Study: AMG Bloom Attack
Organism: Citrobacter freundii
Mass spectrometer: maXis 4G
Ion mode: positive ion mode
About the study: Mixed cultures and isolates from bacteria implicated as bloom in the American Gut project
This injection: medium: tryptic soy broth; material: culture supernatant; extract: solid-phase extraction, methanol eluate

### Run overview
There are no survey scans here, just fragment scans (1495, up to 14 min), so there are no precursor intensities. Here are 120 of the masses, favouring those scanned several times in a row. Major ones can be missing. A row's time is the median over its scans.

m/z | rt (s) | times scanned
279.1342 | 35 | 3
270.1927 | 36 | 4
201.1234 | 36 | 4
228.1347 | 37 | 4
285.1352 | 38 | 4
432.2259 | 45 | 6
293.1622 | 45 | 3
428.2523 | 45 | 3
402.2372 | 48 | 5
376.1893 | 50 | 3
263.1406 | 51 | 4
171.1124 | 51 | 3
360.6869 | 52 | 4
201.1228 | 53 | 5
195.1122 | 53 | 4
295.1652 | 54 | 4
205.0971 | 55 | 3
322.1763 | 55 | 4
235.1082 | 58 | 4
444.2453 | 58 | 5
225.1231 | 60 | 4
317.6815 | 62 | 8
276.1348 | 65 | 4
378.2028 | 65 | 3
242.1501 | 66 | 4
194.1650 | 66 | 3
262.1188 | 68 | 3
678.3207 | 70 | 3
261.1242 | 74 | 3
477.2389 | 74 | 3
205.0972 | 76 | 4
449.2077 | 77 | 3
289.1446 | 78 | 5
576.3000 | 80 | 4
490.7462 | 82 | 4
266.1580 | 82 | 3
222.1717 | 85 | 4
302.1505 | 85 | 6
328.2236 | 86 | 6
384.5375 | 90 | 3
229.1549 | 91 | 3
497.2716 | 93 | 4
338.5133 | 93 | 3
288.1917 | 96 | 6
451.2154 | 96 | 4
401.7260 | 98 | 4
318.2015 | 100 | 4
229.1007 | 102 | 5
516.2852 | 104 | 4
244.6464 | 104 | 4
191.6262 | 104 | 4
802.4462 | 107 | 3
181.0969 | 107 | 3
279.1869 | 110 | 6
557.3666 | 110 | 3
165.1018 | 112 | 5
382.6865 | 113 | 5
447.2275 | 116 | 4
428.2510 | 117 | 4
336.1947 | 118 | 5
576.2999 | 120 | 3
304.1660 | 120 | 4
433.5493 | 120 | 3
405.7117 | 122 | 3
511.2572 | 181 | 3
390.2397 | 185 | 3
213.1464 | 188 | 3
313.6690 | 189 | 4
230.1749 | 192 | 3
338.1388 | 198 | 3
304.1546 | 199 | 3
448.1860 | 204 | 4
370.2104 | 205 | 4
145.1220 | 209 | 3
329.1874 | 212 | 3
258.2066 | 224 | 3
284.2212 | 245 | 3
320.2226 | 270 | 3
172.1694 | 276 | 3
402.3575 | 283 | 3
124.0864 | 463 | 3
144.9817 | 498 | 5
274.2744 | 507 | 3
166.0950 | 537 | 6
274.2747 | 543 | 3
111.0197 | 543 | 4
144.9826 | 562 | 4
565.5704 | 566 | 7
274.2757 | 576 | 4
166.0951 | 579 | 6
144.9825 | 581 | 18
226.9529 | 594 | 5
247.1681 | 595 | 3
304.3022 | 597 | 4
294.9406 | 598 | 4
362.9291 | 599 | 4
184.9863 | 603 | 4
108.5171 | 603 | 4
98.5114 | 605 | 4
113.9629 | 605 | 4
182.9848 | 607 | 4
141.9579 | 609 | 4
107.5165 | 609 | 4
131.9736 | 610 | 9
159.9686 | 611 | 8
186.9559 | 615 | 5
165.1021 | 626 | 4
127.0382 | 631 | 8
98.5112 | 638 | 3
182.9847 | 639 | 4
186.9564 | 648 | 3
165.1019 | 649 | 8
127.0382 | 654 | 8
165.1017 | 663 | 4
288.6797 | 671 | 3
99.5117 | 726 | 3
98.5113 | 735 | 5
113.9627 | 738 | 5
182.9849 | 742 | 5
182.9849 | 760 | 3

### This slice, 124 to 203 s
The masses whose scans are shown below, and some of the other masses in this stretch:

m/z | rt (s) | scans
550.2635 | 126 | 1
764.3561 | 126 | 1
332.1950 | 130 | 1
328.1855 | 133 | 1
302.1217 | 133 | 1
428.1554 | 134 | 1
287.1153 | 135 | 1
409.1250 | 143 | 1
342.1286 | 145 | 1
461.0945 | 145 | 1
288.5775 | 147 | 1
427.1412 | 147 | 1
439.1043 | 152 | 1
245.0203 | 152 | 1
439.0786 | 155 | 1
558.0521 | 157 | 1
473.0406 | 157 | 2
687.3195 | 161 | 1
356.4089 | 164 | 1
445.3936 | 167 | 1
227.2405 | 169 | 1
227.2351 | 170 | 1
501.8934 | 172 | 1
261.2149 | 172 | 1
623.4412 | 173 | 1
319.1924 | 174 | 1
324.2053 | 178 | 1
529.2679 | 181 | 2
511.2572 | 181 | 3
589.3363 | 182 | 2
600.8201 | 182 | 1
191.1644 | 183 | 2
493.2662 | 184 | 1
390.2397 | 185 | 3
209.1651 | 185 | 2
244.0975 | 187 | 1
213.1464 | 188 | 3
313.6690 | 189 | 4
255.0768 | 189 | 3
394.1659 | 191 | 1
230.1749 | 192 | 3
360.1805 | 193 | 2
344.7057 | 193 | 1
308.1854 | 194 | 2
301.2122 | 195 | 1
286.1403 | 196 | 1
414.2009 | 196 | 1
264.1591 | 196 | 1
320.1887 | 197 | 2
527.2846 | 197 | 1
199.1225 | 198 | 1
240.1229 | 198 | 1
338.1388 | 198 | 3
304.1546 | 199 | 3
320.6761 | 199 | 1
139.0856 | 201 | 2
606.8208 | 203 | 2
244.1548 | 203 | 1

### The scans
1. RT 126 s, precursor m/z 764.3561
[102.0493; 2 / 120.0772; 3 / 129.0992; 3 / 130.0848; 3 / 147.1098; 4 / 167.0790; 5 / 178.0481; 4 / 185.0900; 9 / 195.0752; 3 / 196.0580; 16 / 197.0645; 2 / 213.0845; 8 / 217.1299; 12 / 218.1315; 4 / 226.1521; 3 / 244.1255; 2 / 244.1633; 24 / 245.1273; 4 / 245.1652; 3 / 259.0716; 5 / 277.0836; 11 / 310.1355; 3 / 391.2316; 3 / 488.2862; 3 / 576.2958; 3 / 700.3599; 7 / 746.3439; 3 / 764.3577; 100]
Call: Ion C35H54N7O10S+, likely [M+H]+ of C35H53N7O10S; structure open. Estimated probability 0.92.
Peak assignments:
130.0848 = C6H12NO2+
185.0900 = C8H13N2O3+
195.0752 = C9H11N2O3+
244.1633 = C11H22N3O3+
245.1273 = C14H17N2O2+
746.3439 = C35H52N7O9S+ loss of H2O
764.3577 = precursor
Possible structures for C35H53N7O10S [M+H]+ (probability):
CS(=O)CCC(NC(=O)C(N)CCC(=O)O)C(=O)N1CCCC1C(=O)NC(Cc1ccccc1)C(=O)N1CCCC1C(=O)NC(CCCCN)C(=O)O (in silico): 23%
not listed: 77%

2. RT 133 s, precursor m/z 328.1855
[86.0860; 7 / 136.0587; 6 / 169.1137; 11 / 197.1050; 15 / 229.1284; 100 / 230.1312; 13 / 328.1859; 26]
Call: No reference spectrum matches. Ranked ion formulas (unconfirmed): C15H26N3O5+ 0.08.

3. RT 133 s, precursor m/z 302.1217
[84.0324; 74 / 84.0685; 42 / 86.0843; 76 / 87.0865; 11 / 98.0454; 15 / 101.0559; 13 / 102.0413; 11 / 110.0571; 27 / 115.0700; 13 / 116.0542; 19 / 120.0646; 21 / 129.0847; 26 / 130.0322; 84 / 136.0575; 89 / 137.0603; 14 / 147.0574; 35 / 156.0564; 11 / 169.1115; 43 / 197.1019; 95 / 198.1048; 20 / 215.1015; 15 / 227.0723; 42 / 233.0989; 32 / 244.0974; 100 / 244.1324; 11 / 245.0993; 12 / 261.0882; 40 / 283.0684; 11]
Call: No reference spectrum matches. No formula scored well. By mass alone: 120.0646 C4H10NO3+.

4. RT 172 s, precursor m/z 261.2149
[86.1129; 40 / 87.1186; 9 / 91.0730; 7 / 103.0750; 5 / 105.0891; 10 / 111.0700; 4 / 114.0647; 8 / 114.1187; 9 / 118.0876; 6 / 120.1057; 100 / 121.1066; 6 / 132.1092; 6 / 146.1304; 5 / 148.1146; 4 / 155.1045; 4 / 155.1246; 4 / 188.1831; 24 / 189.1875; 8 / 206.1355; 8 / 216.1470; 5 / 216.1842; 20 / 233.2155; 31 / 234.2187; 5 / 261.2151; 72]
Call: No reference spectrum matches. No formula scored well. By mass alone: 105.0891 C5H13O2+.

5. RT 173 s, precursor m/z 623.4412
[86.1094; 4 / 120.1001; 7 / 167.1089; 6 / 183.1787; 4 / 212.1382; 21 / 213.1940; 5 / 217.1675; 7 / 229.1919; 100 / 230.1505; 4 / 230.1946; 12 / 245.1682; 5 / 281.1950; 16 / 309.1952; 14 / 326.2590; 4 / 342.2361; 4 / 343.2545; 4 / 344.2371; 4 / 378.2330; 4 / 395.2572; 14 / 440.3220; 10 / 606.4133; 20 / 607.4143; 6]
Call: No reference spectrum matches. No formula scored well. Losses from the precursor: NH3 to 606.4133. By mass alone: 120.1001 C5H14NO2+.

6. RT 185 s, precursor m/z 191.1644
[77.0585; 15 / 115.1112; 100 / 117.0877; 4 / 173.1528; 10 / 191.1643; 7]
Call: Ion C10H23O3+, likely [M+H]+ of C10H22O3; structure open. Estimated probability 0.98.
Peak assignments:
77.0585 = C3H9O2+
115.1112 = C7H15O+ loss of C3H8O2
173.1528 = C10H21O2+ loss of H2O
191.1643 = precursor
Possible structures for C10H22O3 [M+H]+ (probability):
1-(1-butoxypropan-2-yloxy)propan-2-ol, CCCCOCC(C)OCC(C)O: 30%
not listed: 70%

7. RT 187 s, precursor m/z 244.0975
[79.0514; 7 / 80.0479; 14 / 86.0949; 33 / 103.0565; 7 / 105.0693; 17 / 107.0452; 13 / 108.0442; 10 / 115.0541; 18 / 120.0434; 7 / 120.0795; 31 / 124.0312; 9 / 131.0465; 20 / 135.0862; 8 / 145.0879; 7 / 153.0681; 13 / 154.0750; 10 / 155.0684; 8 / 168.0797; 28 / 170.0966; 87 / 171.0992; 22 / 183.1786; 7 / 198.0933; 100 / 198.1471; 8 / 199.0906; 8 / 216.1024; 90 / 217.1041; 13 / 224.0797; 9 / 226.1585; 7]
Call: Tentative composition C14H14NO3+. This scan alone may not settle the call.

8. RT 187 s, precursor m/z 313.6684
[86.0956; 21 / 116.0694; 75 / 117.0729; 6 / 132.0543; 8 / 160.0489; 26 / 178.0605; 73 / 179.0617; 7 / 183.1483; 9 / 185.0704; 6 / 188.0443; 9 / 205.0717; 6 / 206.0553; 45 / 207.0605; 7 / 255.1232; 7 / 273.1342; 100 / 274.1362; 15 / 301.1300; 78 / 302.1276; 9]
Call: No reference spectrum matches. No formula scored well. By mass alone: 86.0956 C5H12N+. Often a marker: 86.0956 (leucine or isoleucine immonium); isomers are possible.

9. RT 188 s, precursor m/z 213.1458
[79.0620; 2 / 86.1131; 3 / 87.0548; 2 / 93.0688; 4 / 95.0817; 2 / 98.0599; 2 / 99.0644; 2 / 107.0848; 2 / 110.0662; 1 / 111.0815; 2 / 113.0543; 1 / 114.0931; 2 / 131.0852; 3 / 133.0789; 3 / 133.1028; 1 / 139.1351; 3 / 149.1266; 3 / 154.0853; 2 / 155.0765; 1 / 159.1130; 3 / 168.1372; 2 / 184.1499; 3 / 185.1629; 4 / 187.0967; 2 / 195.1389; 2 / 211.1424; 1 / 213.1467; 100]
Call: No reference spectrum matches. No formula scored well. Losses from the precursor: 3 H2O to 159.1130. By mass alone: 107.0848 C8H11+, 93.0688 C7H9+.

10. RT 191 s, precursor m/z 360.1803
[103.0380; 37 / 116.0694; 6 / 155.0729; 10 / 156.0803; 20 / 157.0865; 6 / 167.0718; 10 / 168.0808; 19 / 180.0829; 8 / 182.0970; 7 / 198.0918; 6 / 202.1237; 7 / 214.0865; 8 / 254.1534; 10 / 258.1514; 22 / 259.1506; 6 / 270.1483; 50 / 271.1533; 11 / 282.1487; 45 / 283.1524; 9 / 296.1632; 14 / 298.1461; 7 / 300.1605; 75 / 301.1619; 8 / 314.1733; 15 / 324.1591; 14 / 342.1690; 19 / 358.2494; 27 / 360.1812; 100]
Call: Ion C20H26NO5+, likely [M+H]+ of C20H25NO5; structure open. Estimated probability 0.94.
Peak assignments:
103.0380 = C4H7O3+
116.0694 = C5H10NO2+
155.0729 = C11H9N+•
156.0803 = C11H10N+
167.0718 = C12H9N+•
168.0808 = C12H10N+
214.0865 = C13H12NO2+
254.1534 = C17H20NO+
270.1483 = C17H20NO2+ loss of C3H6O3
282.1487 = C18H20NO2+ loss of C2H6O3
296.1632 = C19H22NO2+ loss of CH2O2 + H2O
314.1733 = C19H24NO3+ loss of CH2O2
324.1591 = C20H22NO3+ loss of 2 H2O
342.1690 = C20H24NO4+ loss of H2O

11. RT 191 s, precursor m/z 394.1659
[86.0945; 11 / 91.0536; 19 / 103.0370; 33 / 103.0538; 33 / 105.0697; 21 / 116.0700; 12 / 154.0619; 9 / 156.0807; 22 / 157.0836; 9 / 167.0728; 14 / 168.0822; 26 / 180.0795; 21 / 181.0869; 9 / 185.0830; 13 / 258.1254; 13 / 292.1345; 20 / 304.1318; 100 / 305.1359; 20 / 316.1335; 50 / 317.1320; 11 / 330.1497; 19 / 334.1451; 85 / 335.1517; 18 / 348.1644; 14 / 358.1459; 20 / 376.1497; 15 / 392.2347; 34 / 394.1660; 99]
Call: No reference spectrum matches. No formula scored well. Losses from the precursor: C2H4O2 to 334.1451, CH2O2 + H2O to 330.1497. By mass alone: 156.0807 C11H10N+, 116.0700 C5H10NO2+, 105.0697 C8H9+, 103.0538 C8H7+, 91.0536 C7H7+. Often a marker: 91.0536 (benzyl or tropylium); isomers are possible.

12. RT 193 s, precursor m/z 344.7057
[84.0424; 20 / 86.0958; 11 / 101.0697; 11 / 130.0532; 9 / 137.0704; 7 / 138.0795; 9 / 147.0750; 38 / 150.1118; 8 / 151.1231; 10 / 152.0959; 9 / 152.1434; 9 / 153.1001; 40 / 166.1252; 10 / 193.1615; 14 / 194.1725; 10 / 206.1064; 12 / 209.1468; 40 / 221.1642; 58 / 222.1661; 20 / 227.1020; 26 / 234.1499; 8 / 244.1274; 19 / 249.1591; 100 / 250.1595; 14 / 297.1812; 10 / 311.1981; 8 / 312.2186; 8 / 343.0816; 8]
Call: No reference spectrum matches. No formula scored well. By mass alone: 101.0697 C4H9N2O+, 86.0958 C5H12N+.

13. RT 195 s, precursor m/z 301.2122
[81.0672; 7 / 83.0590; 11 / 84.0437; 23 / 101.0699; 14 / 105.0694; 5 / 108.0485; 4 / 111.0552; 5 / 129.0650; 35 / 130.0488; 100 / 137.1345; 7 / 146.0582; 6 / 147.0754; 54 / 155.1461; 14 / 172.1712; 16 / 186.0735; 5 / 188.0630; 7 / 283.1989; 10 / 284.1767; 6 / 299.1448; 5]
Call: Ion C15H29N2O4+, likely [M+H]+ of C15H28N2O4; structure open. Estimated probability 0.95. Likely class: Carboxylic acids and derivatives.
Peak assignments:
83.0590 = C4H7N2+
84.0437 = C4H6NO+
101.0699 = C4H9N2O+
105.0694 = C8H9+
111.0552 = C5H7N2O+
129.0650 = C5H9N2O2+
130.0488 = C5H8NO3+
146.0582 = C9H8NO+
147.0754 = C5H11N2O3+
186.0735 = C8H12NO4+
283.1989 = C15H27N2O3+ loss of H2O

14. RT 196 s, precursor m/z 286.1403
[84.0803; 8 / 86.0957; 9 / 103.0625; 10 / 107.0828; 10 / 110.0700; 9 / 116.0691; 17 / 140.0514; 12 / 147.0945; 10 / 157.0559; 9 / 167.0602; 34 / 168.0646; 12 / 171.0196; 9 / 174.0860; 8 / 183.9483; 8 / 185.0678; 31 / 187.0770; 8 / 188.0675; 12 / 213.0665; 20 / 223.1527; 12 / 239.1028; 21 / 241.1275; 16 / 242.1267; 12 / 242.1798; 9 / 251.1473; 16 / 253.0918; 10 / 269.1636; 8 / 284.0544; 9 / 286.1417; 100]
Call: Tentative composition C15H21NNaO3+. This ion alone may not settle the call.

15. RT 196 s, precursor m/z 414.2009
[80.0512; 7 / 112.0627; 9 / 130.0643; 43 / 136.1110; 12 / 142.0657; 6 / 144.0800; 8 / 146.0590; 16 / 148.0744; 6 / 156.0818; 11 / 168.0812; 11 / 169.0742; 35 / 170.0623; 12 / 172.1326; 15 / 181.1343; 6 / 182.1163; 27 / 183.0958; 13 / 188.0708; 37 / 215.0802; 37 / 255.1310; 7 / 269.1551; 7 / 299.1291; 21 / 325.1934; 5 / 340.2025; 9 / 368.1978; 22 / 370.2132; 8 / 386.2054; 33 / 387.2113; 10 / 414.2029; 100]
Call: Tentative composition C22H28N3O5+. This scan alone may not settle the call. Estimated probability 0.81.
Peak assignments:
130.0643 = C9H8N+
136.1110 = C9H14N+
144.0800 = C10H10N+
146.0590 = C9H8NO+
148.0744 = C9H10NO+
169.0742 = C11H9N2+
172.1326 = C9H18NO2+
182.1163 = C10H16NO2+
183.0958 = C5H15N2O5+
188.0708 = C11H10NO2+
215.0802 = C12H11N2O2+
255.1310 = C12H19N2O4+
299.1291 = C21H17NO+•
340.2025 = C20H26N3O2+ loss of C2H2O3
386.2054 = C21H28N3O4+ loss of CO
414.2029 = precursor

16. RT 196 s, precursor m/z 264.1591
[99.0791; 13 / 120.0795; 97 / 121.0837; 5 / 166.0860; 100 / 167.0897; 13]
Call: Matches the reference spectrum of Phe-C6:0. Formula C15H21NO3, ion [M+H]+, structure c1ccccc1CC(NC(=O)CCCCC)C(=O)O.
Peak assignments:
99.0791 = C6H11O+ (*C(=O)CCCCC)
120.0795 = C8H10N+ phenylalanine immonium
166.0860 = C9H12NO2+ (*NC(Cc1ccccc1)C(=O)O)

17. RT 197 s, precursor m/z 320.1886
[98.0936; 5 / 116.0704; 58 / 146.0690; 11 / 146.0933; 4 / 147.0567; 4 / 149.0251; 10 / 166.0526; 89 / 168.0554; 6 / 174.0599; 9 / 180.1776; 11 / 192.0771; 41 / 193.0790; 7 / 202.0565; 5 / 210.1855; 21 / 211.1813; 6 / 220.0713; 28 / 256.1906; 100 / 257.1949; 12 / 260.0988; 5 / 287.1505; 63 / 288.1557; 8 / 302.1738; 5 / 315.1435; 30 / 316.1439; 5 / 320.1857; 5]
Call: Ion C15H30NO4S+, likely [M+H]+ of C15H29NO4S; structure open. This scan alone may not settle the call. Estimated probability 0.88.
Peak assignments:
116.0704 = C5H10NO2+
149.0251 = C5H9O3S+
166.0526 = C5H12NO3S+
210.1855 = C13H24NO+
256.1906 = C14H26NO3+ loss of CH4OS
320.1857 = precursor

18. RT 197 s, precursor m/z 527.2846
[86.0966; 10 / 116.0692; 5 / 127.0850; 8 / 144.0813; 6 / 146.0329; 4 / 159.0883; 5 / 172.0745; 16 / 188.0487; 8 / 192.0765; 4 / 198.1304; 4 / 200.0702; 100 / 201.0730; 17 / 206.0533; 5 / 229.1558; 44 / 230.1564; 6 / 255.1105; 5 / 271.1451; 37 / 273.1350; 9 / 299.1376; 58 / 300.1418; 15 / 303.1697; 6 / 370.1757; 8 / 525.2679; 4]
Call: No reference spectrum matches. No formula scored well. By mass alone: 116.0692 C5H10NO2+, 86.0966 C5H12N+.

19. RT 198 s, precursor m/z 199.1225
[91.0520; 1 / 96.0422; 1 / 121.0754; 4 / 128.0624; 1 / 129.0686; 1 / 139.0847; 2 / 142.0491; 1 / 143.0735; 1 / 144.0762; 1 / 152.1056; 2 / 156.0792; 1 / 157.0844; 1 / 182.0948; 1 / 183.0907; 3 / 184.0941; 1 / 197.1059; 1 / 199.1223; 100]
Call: Ion C13H15N2+, likely [M+H]+ of C13H14N2; structure open.

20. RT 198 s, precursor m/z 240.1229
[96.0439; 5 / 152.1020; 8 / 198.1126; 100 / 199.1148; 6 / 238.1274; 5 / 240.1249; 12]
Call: Ion C12H18NO4+, likely [M+H]+ of C12H17NO4; structure open. This scan alone may not settle the call. Estimated probability 0.77.
Peak assignments:
96.0439 = C5H6NO+
198.1126 = C10H16NO3+ loss of C2H2O

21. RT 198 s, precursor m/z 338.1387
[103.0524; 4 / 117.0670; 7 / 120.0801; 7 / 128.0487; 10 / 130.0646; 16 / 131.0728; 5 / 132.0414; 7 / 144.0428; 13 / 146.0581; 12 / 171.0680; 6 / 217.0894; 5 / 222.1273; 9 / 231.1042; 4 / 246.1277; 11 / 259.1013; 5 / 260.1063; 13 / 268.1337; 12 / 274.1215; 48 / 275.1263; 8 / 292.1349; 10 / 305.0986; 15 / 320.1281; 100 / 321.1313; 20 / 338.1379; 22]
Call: Composition C20H20NO4+; not identified further. Estimated probability 0.98.
Peak assignments:
103.0524 = C8H7+
120.0801 = C8H10N+
128.0487 = C9H6N+
130.0646 = C9H8N+
144.0428 = C9H6NO+
146.0581 = C9H8NO+
222.1273 = C16H16N+
246.1277 = C18H16N+ loss of C2H4O4
260.1063 = C18H14NO+ loss of C2H6O3
274.1215 = C19H16NO+ loss of CH2O2 + H2O
320.1281 = C20H18NO3+ loss of H2O
338.1379 = precursor

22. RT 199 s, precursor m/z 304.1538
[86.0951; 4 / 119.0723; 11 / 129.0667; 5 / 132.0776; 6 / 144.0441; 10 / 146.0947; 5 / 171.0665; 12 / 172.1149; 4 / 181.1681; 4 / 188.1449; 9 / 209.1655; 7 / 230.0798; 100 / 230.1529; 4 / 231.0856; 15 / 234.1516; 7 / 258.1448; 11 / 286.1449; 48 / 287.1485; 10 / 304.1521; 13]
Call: Ion C17H22NO4+, likely [M+H]+ of C17H21NO4; structure open. Estimated probability 0.83.
Peak assignments:
86.0951 = C5H12N+
119.0723 = C8H9N+•
144.0441 = C9H6NO+
146.0947 = C10H12N+
171.0665 = C11H9NO+•
230.0798 = C13H12NO3+ loss of C4H10O
230.1529 = C15H20NO+ loss of C2H2O3
304.1521 = precursor

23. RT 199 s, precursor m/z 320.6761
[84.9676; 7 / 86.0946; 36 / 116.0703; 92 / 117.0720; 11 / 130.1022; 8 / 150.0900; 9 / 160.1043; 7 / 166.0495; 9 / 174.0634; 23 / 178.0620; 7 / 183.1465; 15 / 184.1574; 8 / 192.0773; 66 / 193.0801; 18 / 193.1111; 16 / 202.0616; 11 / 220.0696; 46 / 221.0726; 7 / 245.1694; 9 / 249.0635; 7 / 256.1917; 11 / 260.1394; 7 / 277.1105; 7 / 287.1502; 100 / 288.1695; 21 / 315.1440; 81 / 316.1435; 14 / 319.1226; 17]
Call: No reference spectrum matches. No formula scored well. By mass alone: 116.0703 C5H10NO2+, 86.0946 C5H12N+. Often a marker: 86.0946 (leucine or isoleucine immonium); isomers are possible.

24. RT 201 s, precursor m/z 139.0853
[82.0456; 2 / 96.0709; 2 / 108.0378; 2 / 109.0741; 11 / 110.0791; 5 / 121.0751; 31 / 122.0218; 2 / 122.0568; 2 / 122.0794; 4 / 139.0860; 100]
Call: Tentative composition C7H11N2O+. This scan alone may not settle the call. Estimated probability 0.54.
Peak assignments:
109.0741 = C6H9N2+ loss of CH2O
121.0751 = C7H9N2+ loss of H2O
139.0860 = precursor

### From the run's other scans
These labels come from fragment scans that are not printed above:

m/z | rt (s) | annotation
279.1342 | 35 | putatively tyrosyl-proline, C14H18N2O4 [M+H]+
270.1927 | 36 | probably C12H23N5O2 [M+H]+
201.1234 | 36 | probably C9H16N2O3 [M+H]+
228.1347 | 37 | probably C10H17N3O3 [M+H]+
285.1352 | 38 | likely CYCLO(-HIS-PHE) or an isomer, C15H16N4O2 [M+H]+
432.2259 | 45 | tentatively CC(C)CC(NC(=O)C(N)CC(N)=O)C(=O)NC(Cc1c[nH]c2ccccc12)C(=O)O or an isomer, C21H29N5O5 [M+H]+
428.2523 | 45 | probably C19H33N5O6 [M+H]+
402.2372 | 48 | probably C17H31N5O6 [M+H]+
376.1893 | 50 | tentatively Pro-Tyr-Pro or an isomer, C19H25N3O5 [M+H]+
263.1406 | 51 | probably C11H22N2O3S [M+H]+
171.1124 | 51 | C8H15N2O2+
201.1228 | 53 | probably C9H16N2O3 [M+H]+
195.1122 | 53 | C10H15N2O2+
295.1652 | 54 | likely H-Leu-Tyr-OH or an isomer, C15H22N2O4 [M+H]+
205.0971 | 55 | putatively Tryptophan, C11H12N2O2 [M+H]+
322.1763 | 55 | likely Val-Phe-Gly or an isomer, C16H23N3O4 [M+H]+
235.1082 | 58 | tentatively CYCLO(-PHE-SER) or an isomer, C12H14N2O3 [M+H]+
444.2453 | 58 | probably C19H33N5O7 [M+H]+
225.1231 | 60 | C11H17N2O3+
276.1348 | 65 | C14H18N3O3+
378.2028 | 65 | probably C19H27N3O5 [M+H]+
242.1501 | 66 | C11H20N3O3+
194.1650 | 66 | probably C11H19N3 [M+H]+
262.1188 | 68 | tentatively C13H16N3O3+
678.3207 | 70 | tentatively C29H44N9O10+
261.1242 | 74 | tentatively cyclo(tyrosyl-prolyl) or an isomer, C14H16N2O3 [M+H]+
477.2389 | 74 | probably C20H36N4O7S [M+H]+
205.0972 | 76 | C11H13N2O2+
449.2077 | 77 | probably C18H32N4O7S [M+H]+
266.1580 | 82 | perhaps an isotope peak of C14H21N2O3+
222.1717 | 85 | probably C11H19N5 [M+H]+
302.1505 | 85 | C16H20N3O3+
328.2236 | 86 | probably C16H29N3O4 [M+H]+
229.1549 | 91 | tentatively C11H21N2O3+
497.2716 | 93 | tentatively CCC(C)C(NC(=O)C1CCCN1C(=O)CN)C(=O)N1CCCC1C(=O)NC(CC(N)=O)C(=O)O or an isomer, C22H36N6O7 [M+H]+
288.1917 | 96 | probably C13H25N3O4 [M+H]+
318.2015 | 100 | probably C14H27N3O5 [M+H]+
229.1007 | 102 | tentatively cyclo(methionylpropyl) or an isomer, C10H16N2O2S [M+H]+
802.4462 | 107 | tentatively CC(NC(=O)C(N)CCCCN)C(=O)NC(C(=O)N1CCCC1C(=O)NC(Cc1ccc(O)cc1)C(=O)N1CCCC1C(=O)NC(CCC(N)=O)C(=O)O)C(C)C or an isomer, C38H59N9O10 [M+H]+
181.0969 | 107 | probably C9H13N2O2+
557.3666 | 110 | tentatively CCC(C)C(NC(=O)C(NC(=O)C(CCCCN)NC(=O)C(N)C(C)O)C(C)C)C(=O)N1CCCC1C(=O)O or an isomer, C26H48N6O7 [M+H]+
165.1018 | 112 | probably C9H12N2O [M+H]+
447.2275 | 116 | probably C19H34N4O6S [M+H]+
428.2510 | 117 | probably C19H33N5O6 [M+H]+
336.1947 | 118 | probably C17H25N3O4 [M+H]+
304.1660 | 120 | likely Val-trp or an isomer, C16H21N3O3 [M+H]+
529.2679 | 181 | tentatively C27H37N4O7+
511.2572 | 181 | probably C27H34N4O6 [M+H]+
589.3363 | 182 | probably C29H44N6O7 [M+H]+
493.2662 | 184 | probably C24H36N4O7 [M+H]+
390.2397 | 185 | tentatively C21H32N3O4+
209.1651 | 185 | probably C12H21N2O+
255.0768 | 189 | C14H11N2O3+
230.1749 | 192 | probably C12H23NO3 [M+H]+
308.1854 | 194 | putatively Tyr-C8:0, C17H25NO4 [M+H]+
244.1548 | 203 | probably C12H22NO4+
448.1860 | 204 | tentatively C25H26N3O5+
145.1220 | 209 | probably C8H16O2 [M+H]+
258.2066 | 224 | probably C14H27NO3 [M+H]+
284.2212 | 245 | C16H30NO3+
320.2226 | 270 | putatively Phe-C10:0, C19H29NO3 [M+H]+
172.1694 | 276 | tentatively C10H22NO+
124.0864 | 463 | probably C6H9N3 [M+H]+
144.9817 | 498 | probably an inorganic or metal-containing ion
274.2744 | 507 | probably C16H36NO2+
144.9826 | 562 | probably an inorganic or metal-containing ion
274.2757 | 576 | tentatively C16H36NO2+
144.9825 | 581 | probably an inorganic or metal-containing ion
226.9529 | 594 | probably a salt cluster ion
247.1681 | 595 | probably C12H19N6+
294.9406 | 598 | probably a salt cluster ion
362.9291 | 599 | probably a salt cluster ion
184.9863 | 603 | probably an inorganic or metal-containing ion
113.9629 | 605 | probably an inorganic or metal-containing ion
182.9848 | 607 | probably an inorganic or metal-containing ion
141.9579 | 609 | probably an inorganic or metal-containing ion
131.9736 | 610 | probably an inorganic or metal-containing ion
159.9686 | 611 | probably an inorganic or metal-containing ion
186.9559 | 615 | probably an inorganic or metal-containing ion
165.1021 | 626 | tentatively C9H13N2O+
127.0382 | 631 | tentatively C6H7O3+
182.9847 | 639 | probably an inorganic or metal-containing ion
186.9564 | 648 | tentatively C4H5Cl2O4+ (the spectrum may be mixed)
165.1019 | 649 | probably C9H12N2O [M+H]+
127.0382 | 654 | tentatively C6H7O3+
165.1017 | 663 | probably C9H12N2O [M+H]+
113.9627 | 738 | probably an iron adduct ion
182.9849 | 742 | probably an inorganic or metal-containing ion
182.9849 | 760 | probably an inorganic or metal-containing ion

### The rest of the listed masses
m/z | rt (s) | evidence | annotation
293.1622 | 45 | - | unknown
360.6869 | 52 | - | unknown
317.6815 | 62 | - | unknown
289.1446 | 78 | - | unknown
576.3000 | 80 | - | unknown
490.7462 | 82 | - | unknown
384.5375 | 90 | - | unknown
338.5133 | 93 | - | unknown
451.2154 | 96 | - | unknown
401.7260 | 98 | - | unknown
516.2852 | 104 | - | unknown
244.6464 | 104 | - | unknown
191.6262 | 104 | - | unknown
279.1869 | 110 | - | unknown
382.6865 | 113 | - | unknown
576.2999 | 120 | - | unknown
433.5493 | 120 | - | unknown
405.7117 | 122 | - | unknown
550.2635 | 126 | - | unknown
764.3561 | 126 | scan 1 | probably C35H53N7O10S [M+H]+
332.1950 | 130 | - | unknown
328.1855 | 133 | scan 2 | unknown
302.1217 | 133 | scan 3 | unknown
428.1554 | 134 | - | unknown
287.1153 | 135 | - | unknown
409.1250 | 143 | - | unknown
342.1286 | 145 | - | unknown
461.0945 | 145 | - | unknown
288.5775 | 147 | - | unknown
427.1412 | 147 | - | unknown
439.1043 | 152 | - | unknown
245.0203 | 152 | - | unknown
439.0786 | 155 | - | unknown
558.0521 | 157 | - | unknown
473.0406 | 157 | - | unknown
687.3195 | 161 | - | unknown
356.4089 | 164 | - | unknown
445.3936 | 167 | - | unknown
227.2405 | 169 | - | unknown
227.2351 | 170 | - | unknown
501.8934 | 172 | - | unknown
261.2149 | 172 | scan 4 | unknown
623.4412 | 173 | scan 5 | unknown
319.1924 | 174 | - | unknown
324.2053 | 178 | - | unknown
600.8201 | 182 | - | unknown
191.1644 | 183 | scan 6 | probably C10H22O3 [M+H]+
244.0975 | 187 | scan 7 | tentatively C14H14NO3+
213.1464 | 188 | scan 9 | unknown
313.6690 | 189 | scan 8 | unknown
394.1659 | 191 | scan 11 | unknown
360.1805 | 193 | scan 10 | probably C20H25NO5 [M+H]+
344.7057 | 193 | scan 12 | unknown
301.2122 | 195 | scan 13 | probably C15H28N2O4 [M+H]+
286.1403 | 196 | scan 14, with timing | probably [M+Na]+ of the molecule that gives 264.1591 (putatively Phe-C6:0)
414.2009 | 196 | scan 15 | tentatively C22H28N3O5+
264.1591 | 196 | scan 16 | putatively Phe-C6:0, C15H21NO3 [M+H]+
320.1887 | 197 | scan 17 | probably C15H29NO4S [M+H]+
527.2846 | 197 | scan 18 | unknown
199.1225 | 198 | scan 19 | probably C13H14N2 [M+H]+
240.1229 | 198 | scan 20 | probably C12H17NO4 [M+H]+
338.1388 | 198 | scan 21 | C20H20NO4+
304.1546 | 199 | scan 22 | probably C17H21NO4 [M+H]+
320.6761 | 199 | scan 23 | unknown
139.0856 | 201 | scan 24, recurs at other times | tentatively C7H11N2O+ (perhaps background, or a peak's tail)
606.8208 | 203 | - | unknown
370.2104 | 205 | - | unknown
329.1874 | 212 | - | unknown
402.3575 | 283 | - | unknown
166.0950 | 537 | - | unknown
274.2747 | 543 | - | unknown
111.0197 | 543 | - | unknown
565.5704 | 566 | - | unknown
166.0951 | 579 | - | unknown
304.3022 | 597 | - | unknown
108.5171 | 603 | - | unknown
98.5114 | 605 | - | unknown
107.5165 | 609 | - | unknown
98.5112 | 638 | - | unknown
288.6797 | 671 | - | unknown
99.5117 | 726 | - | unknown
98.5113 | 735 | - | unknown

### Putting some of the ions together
- At 196 s, 2 masses probably come from one molecule, putatively Phe-C6:0 (C15H21NO3): 264.1591 [M+H]+ and 286.1403 [M+Na]+.